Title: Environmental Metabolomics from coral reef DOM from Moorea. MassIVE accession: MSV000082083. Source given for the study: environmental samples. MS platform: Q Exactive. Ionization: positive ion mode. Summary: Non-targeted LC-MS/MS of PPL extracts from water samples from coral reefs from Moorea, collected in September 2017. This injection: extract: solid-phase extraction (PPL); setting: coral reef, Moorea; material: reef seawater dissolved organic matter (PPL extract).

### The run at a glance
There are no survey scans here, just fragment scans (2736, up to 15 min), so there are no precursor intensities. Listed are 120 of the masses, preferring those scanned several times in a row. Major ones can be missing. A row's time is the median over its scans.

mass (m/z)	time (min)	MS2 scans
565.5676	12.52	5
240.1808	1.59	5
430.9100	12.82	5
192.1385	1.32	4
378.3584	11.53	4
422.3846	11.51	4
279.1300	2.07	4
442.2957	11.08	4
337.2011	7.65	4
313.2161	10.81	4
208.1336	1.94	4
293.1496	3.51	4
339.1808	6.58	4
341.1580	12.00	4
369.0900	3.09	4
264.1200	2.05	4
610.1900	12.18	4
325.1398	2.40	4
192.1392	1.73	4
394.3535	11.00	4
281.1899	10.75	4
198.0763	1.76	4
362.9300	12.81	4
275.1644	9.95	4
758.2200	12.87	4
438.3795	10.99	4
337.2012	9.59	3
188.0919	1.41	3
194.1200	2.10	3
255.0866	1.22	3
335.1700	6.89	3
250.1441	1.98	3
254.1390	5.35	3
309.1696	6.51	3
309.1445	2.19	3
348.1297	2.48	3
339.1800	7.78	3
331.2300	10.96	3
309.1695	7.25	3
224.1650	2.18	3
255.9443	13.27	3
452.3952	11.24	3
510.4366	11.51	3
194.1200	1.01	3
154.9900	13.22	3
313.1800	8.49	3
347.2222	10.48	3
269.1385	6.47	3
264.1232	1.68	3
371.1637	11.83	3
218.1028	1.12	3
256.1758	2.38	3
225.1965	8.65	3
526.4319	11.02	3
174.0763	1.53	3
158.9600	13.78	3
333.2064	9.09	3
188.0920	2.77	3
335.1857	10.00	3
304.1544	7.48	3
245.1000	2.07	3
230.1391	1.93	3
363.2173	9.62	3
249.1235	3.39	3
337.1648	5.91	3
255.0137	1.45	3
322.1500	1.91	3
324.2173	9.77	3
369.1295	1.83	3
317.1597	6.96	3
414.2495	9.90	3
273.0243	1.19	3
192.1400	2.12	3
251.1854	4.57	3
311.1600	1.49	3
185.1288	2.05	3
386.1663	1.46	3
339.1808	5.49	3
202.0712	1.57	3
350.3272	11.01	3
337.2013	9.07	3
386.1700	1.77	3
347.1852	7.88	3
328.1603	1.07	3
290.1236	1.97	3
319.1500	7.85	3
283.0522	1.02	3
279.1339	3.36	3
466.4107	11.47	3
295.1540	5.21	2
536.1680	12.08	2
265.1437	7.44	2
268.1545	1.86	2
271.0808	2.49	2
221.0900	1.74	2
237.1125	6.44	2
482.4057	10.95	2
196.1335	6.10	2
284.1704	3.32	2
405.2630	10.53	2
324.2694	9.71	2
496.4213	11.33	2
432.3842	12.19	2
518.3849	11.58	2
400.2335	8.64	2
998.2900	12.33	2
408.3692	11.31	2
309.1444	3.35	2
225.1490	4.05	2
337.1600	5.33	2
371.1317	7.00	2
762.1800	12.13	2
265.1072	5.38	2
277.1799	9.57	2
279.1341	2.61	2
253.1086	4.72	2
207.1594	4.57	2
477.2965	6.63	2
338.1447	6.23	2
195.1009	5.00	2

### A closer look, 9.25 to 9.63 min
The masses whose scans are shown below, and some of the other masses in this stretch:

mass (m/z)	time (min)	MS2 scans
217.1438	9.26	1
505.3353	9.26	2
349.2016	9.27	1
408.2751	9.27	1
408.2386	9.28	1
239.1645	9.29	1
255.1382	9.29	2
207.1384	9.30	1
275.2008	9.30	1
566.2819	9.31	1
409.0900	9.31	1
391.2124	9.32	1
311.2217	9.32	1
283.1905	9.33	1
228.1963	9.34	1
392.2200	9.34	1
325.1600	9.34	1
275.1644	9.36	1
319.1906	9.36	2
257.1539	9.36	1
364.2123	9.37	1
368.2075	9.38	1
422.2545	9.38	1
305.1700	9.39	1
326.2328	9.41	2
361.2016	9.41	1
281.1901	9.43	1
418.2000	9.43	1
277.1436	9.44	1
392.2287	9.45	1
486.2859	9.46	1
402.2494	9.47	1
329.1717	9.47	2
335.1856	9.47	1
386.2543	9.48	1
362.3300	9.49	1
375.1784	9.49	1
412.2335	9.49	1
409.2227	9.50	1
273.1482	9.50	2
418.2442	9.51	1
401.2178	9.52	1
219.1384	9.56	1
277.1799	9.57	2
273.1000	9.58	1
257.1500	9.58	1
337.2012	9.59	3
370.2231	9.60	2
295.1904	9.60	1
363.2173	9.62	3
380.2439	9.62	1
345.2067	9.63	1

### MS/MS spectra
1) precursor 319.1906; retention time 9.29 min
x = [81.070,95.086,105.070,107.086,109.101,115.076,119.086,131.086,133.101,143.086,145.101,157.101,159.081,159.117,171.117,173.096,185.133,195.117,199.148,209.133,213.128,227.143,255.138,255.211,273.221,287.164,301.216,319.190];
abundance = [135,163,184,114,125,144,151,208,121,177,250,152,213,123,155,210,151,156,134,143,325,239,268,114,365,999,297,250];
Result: Ion formula probably C19H27O4+. Confidence 0.84.
Annotated peaks:
319.190 precursor
287.164 C18H23O3+ (loss of CH4O)
255.138 C17H19O2+
227.143 C16H19O+ (loss of C3H8O3)
213.128 C15H17O+
209.133 C16H17+
199.148 C15H19+
185.133 C14H17+
173.096 C12H13O+
171.117 C13H15+
159.117 C12H15+
159.081 C11H11O+
157.101 C12H13+
143.086 C11H11+
133.101 C10H13+
119.086 C9H11+
115.076 C6H11O2+
109.101 C8H13+
107.086 C8H11+
105.070 C8H9+
95.086 C7H11+
81.070 C6H9+

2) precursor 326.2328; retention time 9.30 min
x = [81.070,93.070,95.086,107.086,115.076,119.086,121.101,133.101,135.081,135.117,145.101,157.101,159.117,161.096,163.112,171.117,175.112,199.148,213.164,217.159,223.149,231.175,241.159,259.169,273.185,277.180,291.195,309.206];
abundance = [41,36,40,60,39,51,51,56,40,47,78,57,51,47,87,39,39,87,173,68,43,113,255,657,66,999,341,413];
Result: C18H32NO4+; most likely C18H28O4 as [M+NH4]+. No structure assigned. Confidence 0.99.
Annotated peaks:
309.206 C18H29O4+ (loss of NH3)
291.195 C18H27O3+ (loss of H2O + NH3)
277.180 C17H25O3+
273.185 C18H25O2+ (loss of 2 H2O + NH3)
259.169 C17H23O2+
241.159 C17H21O+
231.175 C16H23O+
223.149 C17H19+
217.159 C15H21O+
213.164 C16H21+
199.148 C15H19+
163.112 C11H15O+
161.096 C11H13O+
159.117 C12H15+
157.101 C12H13+
135.117 C10H15+
135.081 C9H11O+
133.101 C10H13+
121.101 C9H13+
119.086 C9H11+
107.086 C8H11+
81.070 C6H9+

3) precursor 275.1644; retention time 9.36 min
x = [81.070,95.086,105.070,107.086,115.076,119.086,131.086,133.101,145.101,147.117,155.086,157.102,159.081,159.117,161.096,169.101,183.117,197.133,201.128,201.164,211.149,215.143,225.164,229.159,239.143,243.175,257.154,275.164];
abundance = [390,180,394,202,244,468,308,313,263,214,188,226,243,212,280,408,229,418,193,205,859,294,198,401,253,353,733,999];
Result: The ion is C17H23O3+. Confidence 1.00.
Annotated peaks:
275.164 precursor
257.154 C17H21O2+ (loss of H2O)
239.143 C17H19O+ (loss of 2 H2O)
229.159 C16H21O+ (loss of CH2O2)
215.143 C15H19O+ (loss of C2H4O2)
211.149 C16H19+ (loss of CH2O2 + H2O)
201.164 C15H21+ (loss of C2H2O3)
201.128 C14H17O+ (loss of C3H6O2)
197.133 C15H17+ (loss of C2H6O3)
183.117 C14H15+ (loss of C3H8O3)
169.101 C13H13+
161.096 C11H13O+
159.117 C12H15+
159.081 C11H11O+
157.102 C12H13+
155.086 C12H11+
147.117 C11H15+
133.101 C10H13+
119.086 C9H11+
115.076 C6H11O2+
107.086 C8H11+
105.070 C8H9+
95.086 C7H11+
81.070 C6H9+

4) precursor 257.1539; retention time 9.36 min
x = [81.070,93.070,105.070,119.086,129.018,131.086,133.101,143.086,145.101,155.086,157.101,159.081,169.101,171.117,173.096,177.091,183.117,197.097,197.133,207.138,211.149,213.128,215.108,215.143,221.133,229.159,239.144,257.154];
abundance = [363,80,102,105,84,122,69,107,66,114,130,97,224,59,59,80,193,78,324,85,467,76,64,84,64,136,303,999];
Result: The ion is C17H21O2+. Confidence 1.00.
Annotated peaks:
257.154 precursor
239.144 C17H19O+ (loss of H2O)
229.159 C16H21O+ (loss of CO)
221.133 C17H17+ (loss of 2 H2O)
215.143 C15H19O+ (loss of C2H2O)
215.108 C14H15O2+ (loss of C3H6)
213.128 C15H17O+ (loss of C2H4O)
211.149 C16H19+ (loss of CH2O2)
207.138 C13H19O2+ (loss of C4H2)
197.133 C15H17+ (loss of C2H4O2)
197.097 C14H13O+ (loss of C3H8O)
183.117 C14H15+ (loss of C3H6O2)
177.091 C11H13O2+ (loss of C6H8)
173.096 C12H13O+ (loss of C5H8O)
171.117 C13H15+ (loss of C4H6O2)
169.101 C13H13+ (loss of C4H8O2)
159.081 C11H11O+ (loss of C6H10O)
157.101 C12H13+
155.086 C12H11+
143.086 C11H11+
133.101 C10H13+
119.086 C9H11+
105.070 C8H9+
93.070 C7H9+
81.070 C6H9+

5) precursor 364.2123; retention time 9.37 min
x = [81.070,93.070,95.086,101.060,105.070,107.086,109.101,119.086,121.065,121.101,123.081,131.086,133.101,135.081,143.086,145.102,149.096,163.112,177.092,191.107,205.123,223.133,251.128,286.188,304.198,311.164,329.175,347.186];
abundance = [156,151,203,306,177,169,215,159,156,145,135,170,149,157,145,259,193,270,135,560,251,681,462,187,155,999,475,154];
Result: C20H30NO5+; most likely C20H26O5 as [M+NH4]+. No structure assigned. Confidence 0.99.
Annotated peaks:
347.186 C20H27O5+ (loss of NH3)
329.175 C20H25O4+ (loss of H2O + NH3)
311.164 C20H23O3+ (loss of 2 H2O + NH3)
251.128 C14H19O4+
223.133 C13H19O3+
205.123 C13H17O2+
191.107 C12H15O2+
177.092 C11H13O2+
163.112 C11H15O+
149.096 C10H13O+
143.086 C11H11+
135.081 C9H11O+
133.101 C10H13+
123.081 C8H11O+
121.101 C9H13+
121.065 C8H9O+
119.086 C9H11+
109.101 C8H13+
107.086 C8H11+
105.070 C8H9+
101.060 C5H9O2+
95.086 C7H11+
93.070 C7H9+
81.070 C6H9+

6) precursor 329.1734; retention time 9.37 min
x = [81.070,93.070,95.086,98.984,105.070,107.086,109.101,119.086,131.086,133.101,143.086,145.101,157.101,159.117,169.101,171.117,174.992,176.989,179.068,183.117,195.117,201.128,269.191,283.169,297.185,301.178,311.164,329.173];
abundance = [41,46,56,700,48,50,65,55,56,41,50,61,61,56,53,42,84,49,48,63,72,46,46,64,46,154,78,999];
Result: Precursor loses CO to 301.178. Fragments with one fitting formula: 171.117 C13H15+, 169.101 C13H13+, 159.117 C12H15+, 157.101 C12H13+, 143.086 C11H11+, 133.101 C10H13+, 119.086 C9H11+, 109.101 C8H13+, 107.086 C8H11+, 105.070 C8H9+, 95.086 C7H11+, 93.070 C7H9+, 81.070 C6H9+. Formula candidates: C13H30O7P+, score 0.22.

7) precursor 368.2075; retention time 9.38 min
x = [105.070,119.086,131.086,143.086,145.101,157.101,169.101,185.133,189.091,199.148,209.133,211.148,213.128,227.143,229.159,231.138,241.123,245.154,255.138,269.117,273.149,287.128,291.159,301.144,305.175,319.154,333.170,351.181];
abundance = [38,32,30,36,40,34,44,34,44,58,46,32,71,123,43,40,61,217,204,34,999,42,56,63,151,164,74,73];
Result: C19H30NO6+; most likely C19H26O6 as [M+NH4]+. No structure assigned. Confidence 0.95.
Annotated peaks:
351.181 C19H27O6+ (loss of NH3)
333.170 C19H25O5+ (loss of H2O + NH3)
319.154 C18H23O5+
305.175 C18H25O4+ (loss of CH5NO2)
301.144 C18H21O4+
291.159 C17H23O4+ (loss of C2H7NO2)
287.128 C17H19O4+
273.149 C17H21O3+
255.138 C17H19O2+
245.154 C16H21O2+
241.123 C16H17O2+
231.138 C15H19O2+
229.159 C16H21O+
227.143 C16H19O+
209.133 C16H17+
199.148 C15H19+
189.091 C12H13O2+
169.101 C13H13+

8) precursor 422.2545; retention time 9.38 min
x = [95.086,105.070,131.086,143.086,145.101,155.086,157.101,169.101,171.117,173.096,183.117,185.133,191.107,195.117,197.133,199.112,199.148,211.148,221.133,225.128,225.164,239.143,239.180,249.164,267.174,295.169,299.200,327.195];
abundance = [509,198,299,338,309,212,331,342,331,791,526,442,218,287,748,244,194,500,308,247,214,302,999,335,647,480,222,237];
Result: C23H36NO6+; most likely C23H32O6 as [M+NH4]+. No structure assigned. Confidence 0.99.
Annotated peaks:
327.195 C21H27O3+
299.200 C20H27O2+
295.169 C20H23O2+
239.180 C18H23+
225.164 C17H21+
225.128 C16H17O+
221.133 C17H17+
211.148 C16H19+
199.148 C15H19+
199.112 C14H15O+
197.133 C15H17+
195.117 C15H15+
191.107 C12H15O2+
185.133 C14H17+
183.117 C14H15+
173.096 C12H13O+
171.117 C13H15+
169.101 C13H13+
157.101 C12H13+
155.086 C12H11+
143.086 C11H11+
105.070 C8H9+
95.086 C7H11+

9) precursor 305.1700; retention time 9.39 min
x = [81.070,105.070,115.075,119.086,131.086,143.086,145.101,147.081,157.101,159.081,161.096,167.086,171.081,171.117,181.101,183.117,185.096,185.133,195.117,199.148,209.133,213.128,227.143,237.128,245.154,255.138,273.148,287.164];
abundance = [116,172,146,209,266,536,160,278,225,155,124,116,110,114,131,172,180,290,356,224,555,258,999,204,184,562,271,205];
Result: Fragments with one fitting formula: 171.117 C13H15+, 157.101 C12H13+, 143.086 C11H11+, 119.086 C9H11+, 115.075 C6H11O2+, 105.070 C8H9+, 81.070 C6H9+.

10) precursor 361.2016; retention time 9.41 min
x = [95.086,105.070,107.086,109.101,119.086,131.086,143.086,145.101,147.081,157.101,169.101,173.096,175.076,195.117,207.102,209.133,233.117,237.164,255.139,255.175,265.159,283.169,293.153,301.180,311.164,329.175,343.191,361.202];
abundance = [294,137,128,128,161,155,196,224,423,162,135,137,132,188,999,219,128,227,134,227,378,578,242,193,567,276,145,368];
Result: The ion is C21H29O5+. Confidence 1.00.
Annotated peaks:
361.202 precursor
343.191 C21H27O4+ (loss of H2O)
329.175 C20H25O4+ (loss of CH4O)
311.164 C20H23O3+
301.180 C19H25O3+ (loss of C2H4O2)
293.153 C20H21O2+
283.169 C19H23O2+ (loss of C2H6O3)
265.159 C19H21O+
255.175 C18H23O+
255.139 C17H19O2+
237.164 C18H21+
233.117 C14H17O3+
209.133 C16H17+
207.102 C12H15O3+
195.117 C15H15+
175.076 C11H11O2+
173.096 C12H13O+
169.101 C13H13+
157.101 C12H13+
147.081 C10H11O+
143.086 C11H11+
119.086 C9H11+
109.101 C8H13+
107.086 C8H11+
105.070 C8H9+
95.086 C7H11+

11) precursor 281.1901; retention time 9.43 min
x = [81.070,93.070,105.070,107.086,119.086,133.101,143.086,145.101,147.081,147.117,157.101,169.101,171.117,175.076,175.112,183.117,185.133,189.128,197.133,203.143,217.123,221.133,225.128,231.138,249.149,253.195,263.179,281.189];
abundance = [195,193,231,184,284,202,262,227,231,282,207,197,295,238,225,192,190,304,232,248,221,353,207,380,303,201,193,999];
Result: Ion formula probably C20H25O+. Confidence 0.59.
Annotated peaks:
281.189 precursor
263.179 C20H23+ (loss of H2O)
253.195 C19H25+ (loss of CO)
225.128 C16H17O+ (loss of C4H8)
221.133 C17H17+ (loss of C3H8O)
203.143 C14H19O+ (loss of C6H6)
197.133 C15H17+ (loss of C5H8O)
189.128 C13H17O+ (loss of C7H8)
185.133 C14H17+ (loss of C6H8O)
183.117 C14H15+ (loss of C6H10O)
175.112 C12H15O+
171.117 C13H15+
169.101 C13H13+
157.101 C12H13+
147.117 C11H15+
147.081 C10H11O+
143.086 C11H11+
133.101 C10H13+
119.086 C9H11+
107.086 C8H11+
105.070 C8H9+
93.070 C7H9+
81.070 C6H9+

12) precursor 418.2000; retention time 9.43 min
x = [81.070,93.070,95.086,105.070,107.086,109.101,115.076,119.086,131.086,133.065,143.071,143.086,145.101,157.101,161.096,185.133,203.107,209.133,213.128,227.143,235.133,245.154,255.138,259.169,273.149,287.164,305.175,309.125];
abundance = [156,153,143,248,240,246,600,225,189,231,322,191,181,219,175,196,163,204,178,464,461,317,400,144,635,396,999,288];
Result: Formula candidates: C19H33NO7P+, score 0.59. Under C19H33NO7P+: fragments: 309.125 C16H22O4P+, 305.175 C18H25O4+, 287.164 C18H23O3+, 273.149 C17H21O3+, 259.169 C17H23O2+, 255.138 C17H19O2+, 245.154 C16H21O2+, 235.133 C14H19O3+, 227.143 C16H19O+, 213.128 C15H17O+, 209.133 C16H17+, 203.107 C13H15O2+, 185.133 C14H17+, 161.096 C11H13O+, 157.101 C12H13+, 143.086 C11H11+, 143.071 C7H11O3+, 133.065 C9H9O+, 119.086 C9H11+, 115.076 C6H11O2+, 109.101 C8H13+, 107.086 C8H11+, 105.070 C8H9+, 95.086 C7H11+, 93.070 C7H9+, 81.070 C6H9+.

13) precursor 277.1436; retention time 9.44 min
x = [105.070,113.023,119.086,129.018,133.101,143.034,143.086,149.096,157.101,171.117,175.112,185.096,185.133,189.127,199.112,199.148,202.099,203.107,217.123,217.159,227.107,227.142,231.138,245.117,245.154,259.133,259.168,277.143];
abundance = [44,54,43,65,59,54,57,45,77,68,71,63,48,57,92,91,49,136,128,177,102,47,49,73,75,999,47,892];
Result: The ion is C16H21O4+. Confidence 1.00.
Annotated peaks:
277.143 precursor
259.133 C16H19O3+ (loss of H2O)
245.117 C15H17O3+ (loss of CH4O)
231.138 C15H19O2+ (loss of CH2O2)
227.107 C15H15O2+
217.123 C14H17O2+ (loss of C2H4O2)
203.107 C13H15O2+ (loss of C3H6O2)
199.148 C15H19+ (loss of CH2O4)
199.112 C14H15O+ (loss of C2H6O3)
189.127 C13H17O+ (loss of C3H4O3)
185.133 C14H17+ (loss of C2H4O4)
185.096 C13H13O+ (loss of C3H8O3)
175.112 C12H15O+
171.117 C13H15+
157.101 C12H13+
149.096 C10H13O+
143.086 C11H11+
143.034 C6H7O4+
133.101 C10H13+
129.018 C5H5O4+
119.086 C9H11+
113.023 C5H5O3+
105.070 C8H9+

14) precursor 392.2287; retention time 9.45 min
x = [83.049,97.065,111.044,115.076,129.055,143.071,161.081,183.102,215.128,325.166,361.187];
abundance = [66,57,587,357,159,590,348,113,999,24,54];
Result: C18H34NO8+; most likely C18H30O8 as [M+NH4]+. No structure assigned. Confidence 1.00.
Annotated peaks:
361.187 C17H29O8+ (loss of CH5N)
215.128 C11H19O4+
183.102 C10H15O3+
161.081 C7H13O4+
143.071 C7H11O3+
129.055 C6H9O3+
115.076 C6H11O2+
111.044 C6H7O2+
97.065 C6H9O+
83.049 C5H7O+
Chance of each structure for C18H30O8 [M+NH4]+:
COC(=O)CCCCC(=O)OCCCCOC(=O)CCCCC(=O)OC (27%)
not listed (73%)

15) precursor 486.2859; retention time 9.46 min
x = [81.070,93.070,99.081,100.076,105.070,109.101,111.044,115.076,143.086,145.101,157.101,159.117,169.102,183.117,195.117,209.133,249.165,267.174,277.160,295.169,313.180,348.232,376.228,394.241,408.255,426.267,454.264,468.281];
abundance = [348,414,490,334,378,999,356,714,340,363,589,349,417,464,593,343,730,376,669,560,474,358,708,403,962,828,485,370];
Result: Fragments with one fitting formula: 169.102 C13H13+, 159.117 C12H15+, 157.101 C12H13+, 143.086 C11H11+, 115.076 C6H11O2+, 111.044 C6H7O2+, 109.101 C8H13+, 105.070 C8H9+, 100.076 C5H10NO+, 99.081 C6H11O+, 93.070 C7H9+, 81.070 C6H9+.

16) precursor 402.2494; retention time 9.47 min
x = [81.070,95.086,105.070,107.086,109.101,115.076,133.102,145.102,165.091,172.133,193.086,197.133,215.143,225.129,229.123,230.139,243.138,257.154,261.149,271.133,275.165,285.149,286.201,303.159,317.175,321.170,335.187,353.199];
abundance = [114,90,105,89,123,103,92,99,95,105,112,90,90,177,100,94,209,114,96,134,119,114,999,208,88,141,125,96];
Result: Ion formula probably C20H36NO7+. Confidence 0.56.
Annotated peaks:
335.187 C19H27O5+
321.170 C18H25O5+
317.175 C19H25O4+
303.159 C18H23O4+
286.201 C15H28NO4+
285.149 C18H21O3+
275.165 C17H23O3+
271.133 C17H19O3+
257.154 C17H21O2+
230.139 C11H20NO4+
215.143 C15H19O+
197.133 C15H17+
193.086 C11H13O3+
172.133 C9H18NO2+
165.091 C10H13O2+
133.102 C10H13+
115.076 C6H11O2+
109.101 C8H13+
107.086 C8H11+
105.070 C8H9+
95.086 C7H11+
81.070 C6H9+

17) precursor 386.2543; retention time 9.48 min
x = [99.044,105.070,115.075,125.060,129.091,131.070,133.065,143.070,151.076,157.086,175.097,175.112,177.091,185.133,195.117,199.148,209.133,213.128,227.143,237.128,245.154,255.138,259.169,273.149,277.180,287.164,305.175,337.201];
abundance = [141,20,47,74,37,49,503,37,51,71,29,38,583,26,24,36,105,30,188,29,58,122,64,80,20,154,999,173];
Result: C20H36NO6+; most likely C20H32O6 as [M+NH4]+. No structure assigned. Confidence 0.84.
Annotated peaks:
337.201 C19H29O5+
305.175 C18H25O4+
287.164 C18H23O3+
273.149 C17H21O3+
259.169 C17H23O2+
255.138 C17H19O2+
209.133 C16H17+
177.091 C11H13O2+
157.086 C8H13O3+
151.076 C9H11O2+
133.065 C9H9O+
131.070 C6H11O3+
125.060 C7H9O2+
115.075 C6H11O2+
99.044 C5H7O2+

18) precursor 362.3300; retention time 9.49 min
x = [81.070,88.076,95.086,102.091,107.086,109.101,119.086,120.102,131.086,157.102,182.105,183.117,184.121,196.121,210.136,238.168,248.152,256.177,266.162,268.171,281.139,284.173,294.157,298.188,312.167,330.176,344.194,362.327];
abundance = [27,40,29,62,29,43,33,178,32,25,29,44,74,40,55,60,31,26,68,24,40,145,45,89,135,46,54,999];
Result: Fragments with one fitting formula: 157.102 C12H13+, 120.102 C5H14NO2+, 119.086 C9H11+, 109.101 C8H13+, 107.086 C8H11+, 102.091 C5H12NO+, 95.086 C7H11+, 88.076 C4H10NO+, 81.070 C6H9+.

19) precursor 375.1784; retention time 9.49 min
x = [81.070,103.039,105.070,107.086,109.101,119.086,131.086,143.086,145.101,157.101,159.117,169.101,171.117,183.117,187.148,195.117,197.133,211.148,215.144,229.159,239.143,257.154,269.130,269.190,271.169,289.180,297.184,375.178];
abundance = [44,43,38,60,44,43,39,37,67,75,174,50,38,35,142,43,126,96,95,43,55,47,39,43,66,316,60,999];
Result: Ion formula probably C19H28NaO6+. Confidence 0.53.
Annotated peaks:
375.178 precursor
289.180 C18H25O3+ (loss of CH3NaO3)
271.169 C18H23O2+
257.154 C17H21O2+
239.143 C17H19O+
229.159 C16H21O+
215.144 C15H19O+
211.148 C16H19+
197.133 C15H17+
195.117 C15H15+
187.148 C14H19+
183.117 C14H15+
171.117 C13H15+
169.101 C13H13+
159.117 C12H15+
157.101 C12H13+
143.086 C11H11+
119.086 C9H11+
109.101 C8H13+
107.086 C8H11+
105.070 C8H9+
103.039 C4H7O3+
81.070 C6H9+

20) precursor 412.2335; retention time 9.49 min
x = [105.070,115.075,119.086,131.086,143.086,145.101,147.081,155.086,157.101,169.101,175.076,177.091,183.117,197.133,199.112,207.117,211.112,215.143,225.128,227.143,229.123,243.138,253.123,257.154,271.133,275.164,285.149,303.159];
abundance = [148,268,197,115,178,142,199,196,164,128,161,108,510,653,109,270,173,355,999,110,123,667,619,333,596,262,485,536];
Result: C21H34NO7+; most likely C21H30O7 as [M+NH4]+. No structure assigned. Confidence 0.98.
Annotated peaks:
303.159 C18H23O4+
285.149 C18H21O3+
275.164 C17H23O3+
225.128 C16H17O+
215.143 C15H19O+
211.112 C15H15O+
207.117 C16H15+
199.112 C14H15O+
197.133 C15H17+
183.117 C14H15+
177.091 C11H13O2+
175.076 C11H11O2+
169.101 C13H13+
157.101 C12H13+
155.086 C12H11+
147.081 C10H11O+
143.086 C11H11+
119.086 C9H11+
115.075 C6H11O2+
105.070 C8H9+

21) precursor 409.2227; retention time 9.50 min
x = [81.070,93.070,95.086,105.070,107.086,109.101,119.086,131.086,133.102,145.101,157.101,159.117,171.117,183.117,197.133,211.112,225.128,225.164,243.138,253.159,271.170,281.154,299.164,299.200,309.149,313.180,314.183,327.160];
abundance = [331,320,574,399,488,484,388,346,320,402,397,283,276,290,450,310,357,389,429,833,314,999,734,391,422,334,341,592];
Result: C22H33O7+; most likely C22H32O7 as [M+H]+. No structure assigned. Confidence 0.93.
Annotated peaks:
327.160 C20H23O4+
313.180 C20H25O3+
309.149 C20H21O3+
299.200 C20H27O2+
299.164 C19H23O3+
281.154 C19H21O2+
271.170 C18H23O2+
243.138 C16H19O2+
225.164 C17H21+
211.112 C15H15O+
197.133 C15H17+
183.117 C14H15+
171.117 C13H15+
159.117 C12H15+
157.101 C12H13+
133.102 C10H13+
119.086 C9H11+
109.101 C8H13+
107.086 C8H11+
105.070 C8H9+
95.086 C7H11+
93.070 C7H9+
81.070 C6H9+
Chance of each structure for C22H32O7 [M+H]+:
CC(=O)OC1C(O)C2C(C)C3=CC(=O)OC3(O)CC2C2(C)CCCC(C)(CO)C12 (15%)
COC(=O)C=C1CCC2C(C(=O)C(O)C3C2(C)CCC(O)C3(C)C(=O)OC)C1C (9%)
not listed (76%)

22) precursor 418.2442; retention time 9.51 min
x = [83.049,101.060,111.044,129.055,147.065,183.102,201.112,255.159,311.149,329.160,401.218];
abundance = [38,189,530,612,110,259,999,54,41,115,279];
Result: The ion is C20H36NO8+. Confidence 1.00.
Annotated peaks:
401.218 C20H33O8+ (loss of NH3)
329.160 C16H25O7+ (loss of C4H11NO)
255.159 C14H23O4+
201.112 C10H17O4+
183.102 C10H15O3+
147.065 C6H11O4+
129.055 C6H9O3+
111.044 C6H7O2+
101.060 C5H9O2+

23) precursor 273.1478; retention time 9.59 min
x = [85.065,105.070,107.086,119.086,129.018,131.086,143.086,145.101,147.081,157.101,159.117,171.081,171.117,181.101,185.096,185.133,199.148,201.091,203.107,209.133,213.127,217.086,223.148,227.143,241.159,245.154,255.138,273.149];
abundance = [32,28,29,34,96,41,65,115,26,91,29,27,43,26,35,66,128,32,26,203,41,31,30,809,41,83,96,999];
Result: The ion is C17H21O3+. Confidence 1.00.
Annotated peaks:
273.149 precursor
255.138 C17H19O2+ (loss of H2O)
245.154 C16H21O2+ (loss of CO)
227.143 C16H19O+ (loss of CH2O2)
213.127 C15H17O+ (loss of C2H4O2)
209.133 C16H17+ (loss of CH2O2 + H2O)
199.148 C15H19+ (loss of C2H2O3)
185.133 C14H17+ (loss of C3H4O3)
185.096 C13H13O+ (loss of C4H8O2)
171.117 C13H15+
157.101 C12H13+
143.086 C11H11+
119.086 C9H11+

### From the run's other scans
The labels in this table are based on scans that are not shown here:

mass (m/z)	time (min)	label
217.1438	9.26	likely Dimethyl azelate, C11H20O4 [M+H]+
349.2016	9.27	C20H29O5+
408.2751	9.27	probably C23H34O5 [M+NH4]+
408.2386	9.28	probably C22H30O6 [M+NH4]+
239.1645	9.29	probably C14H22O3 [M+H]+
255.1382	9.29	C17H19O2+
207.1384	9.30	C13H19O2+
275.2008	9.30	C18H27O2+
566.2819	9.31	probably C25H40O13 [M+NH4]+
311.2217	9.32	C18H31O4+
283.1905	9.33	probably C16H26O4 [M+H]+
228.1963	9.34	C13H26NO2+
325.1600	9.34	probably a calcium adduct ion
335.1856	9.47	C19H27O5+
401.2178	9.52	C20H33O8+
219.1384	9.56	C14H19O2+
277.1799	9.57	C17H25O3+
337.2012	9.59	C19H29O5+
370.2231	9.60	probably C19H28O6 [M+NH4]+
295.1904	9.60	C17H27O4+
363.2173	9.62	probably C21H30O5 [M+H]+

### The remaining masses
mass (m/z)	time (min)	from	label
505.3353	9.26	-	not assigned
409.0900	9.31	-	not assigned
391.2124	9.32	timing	probably [M+H]+ of the molecule that gives 408.2386 (C22H30O6)
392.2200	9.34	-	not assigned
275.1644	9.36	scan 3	C17H23O3+
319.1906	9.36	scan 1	tentatively C19H27O4+
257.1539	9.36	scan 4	C17H21O2+
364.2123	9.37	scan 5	probably C20H26O5 [M+NH4]+
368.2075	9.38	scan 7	probably C19H26O6 [M+NH4]+
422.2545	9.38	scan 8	probably C23H32O6 [M+NH4]+
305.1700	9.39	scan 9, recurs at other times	not assigned (perhaps background, or a peak's tail)
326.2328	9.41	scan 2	probably C18H28O4 [M+NH4]+
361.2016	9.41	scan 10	C21H29O5+
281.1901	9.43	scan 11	tentatively C20H25O+
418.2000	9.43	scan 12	not assigned
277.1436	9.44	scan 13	C16H21O4+
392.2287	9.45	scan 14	probably C18H30O8 [M+NH4]+
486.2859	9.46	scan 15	not assigned
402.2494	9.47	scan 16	tentatively C20H36NO7+
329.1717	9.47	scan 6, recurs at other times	not assigned (perhaps background, or a peak's tail)
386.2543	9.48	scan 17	probably C20H32O6 [M+NH4]+
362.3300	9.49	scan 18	not assigned
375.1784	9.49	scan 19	tentatively C19H28NaO6+
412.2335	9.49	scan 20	probably C21H30O7 [M+NH4]+
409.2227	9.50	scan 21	probably C22H32O7 [M+H]+
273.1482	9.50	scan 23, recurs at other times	C17H21O3+ (perhaps background, or a peak's tail)
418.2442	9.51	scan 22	C20H36NO8+
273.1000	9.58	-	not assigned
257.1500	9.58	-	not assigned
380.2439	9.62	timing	probably [M+NH4]+ of the molecule that gives 363.2173 (C21H30O5)
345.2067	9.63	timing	probably [M+H-H2O]+ of the molecule that gives 363.2173 (C21H30O5)

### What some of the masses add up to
- At 9.28 min, 2 masses probably come from one molecule, C22H30O6: 408.2386 [M+NH4]+ and 391.2124 [M+H]+.
- At 9.62 min, 3 masses probably come from one molecule, C21H30O5: 363.2173 [M+H]+, 380.2439 [M+NH4]+ and 345.2067 [M+H-H2O]+.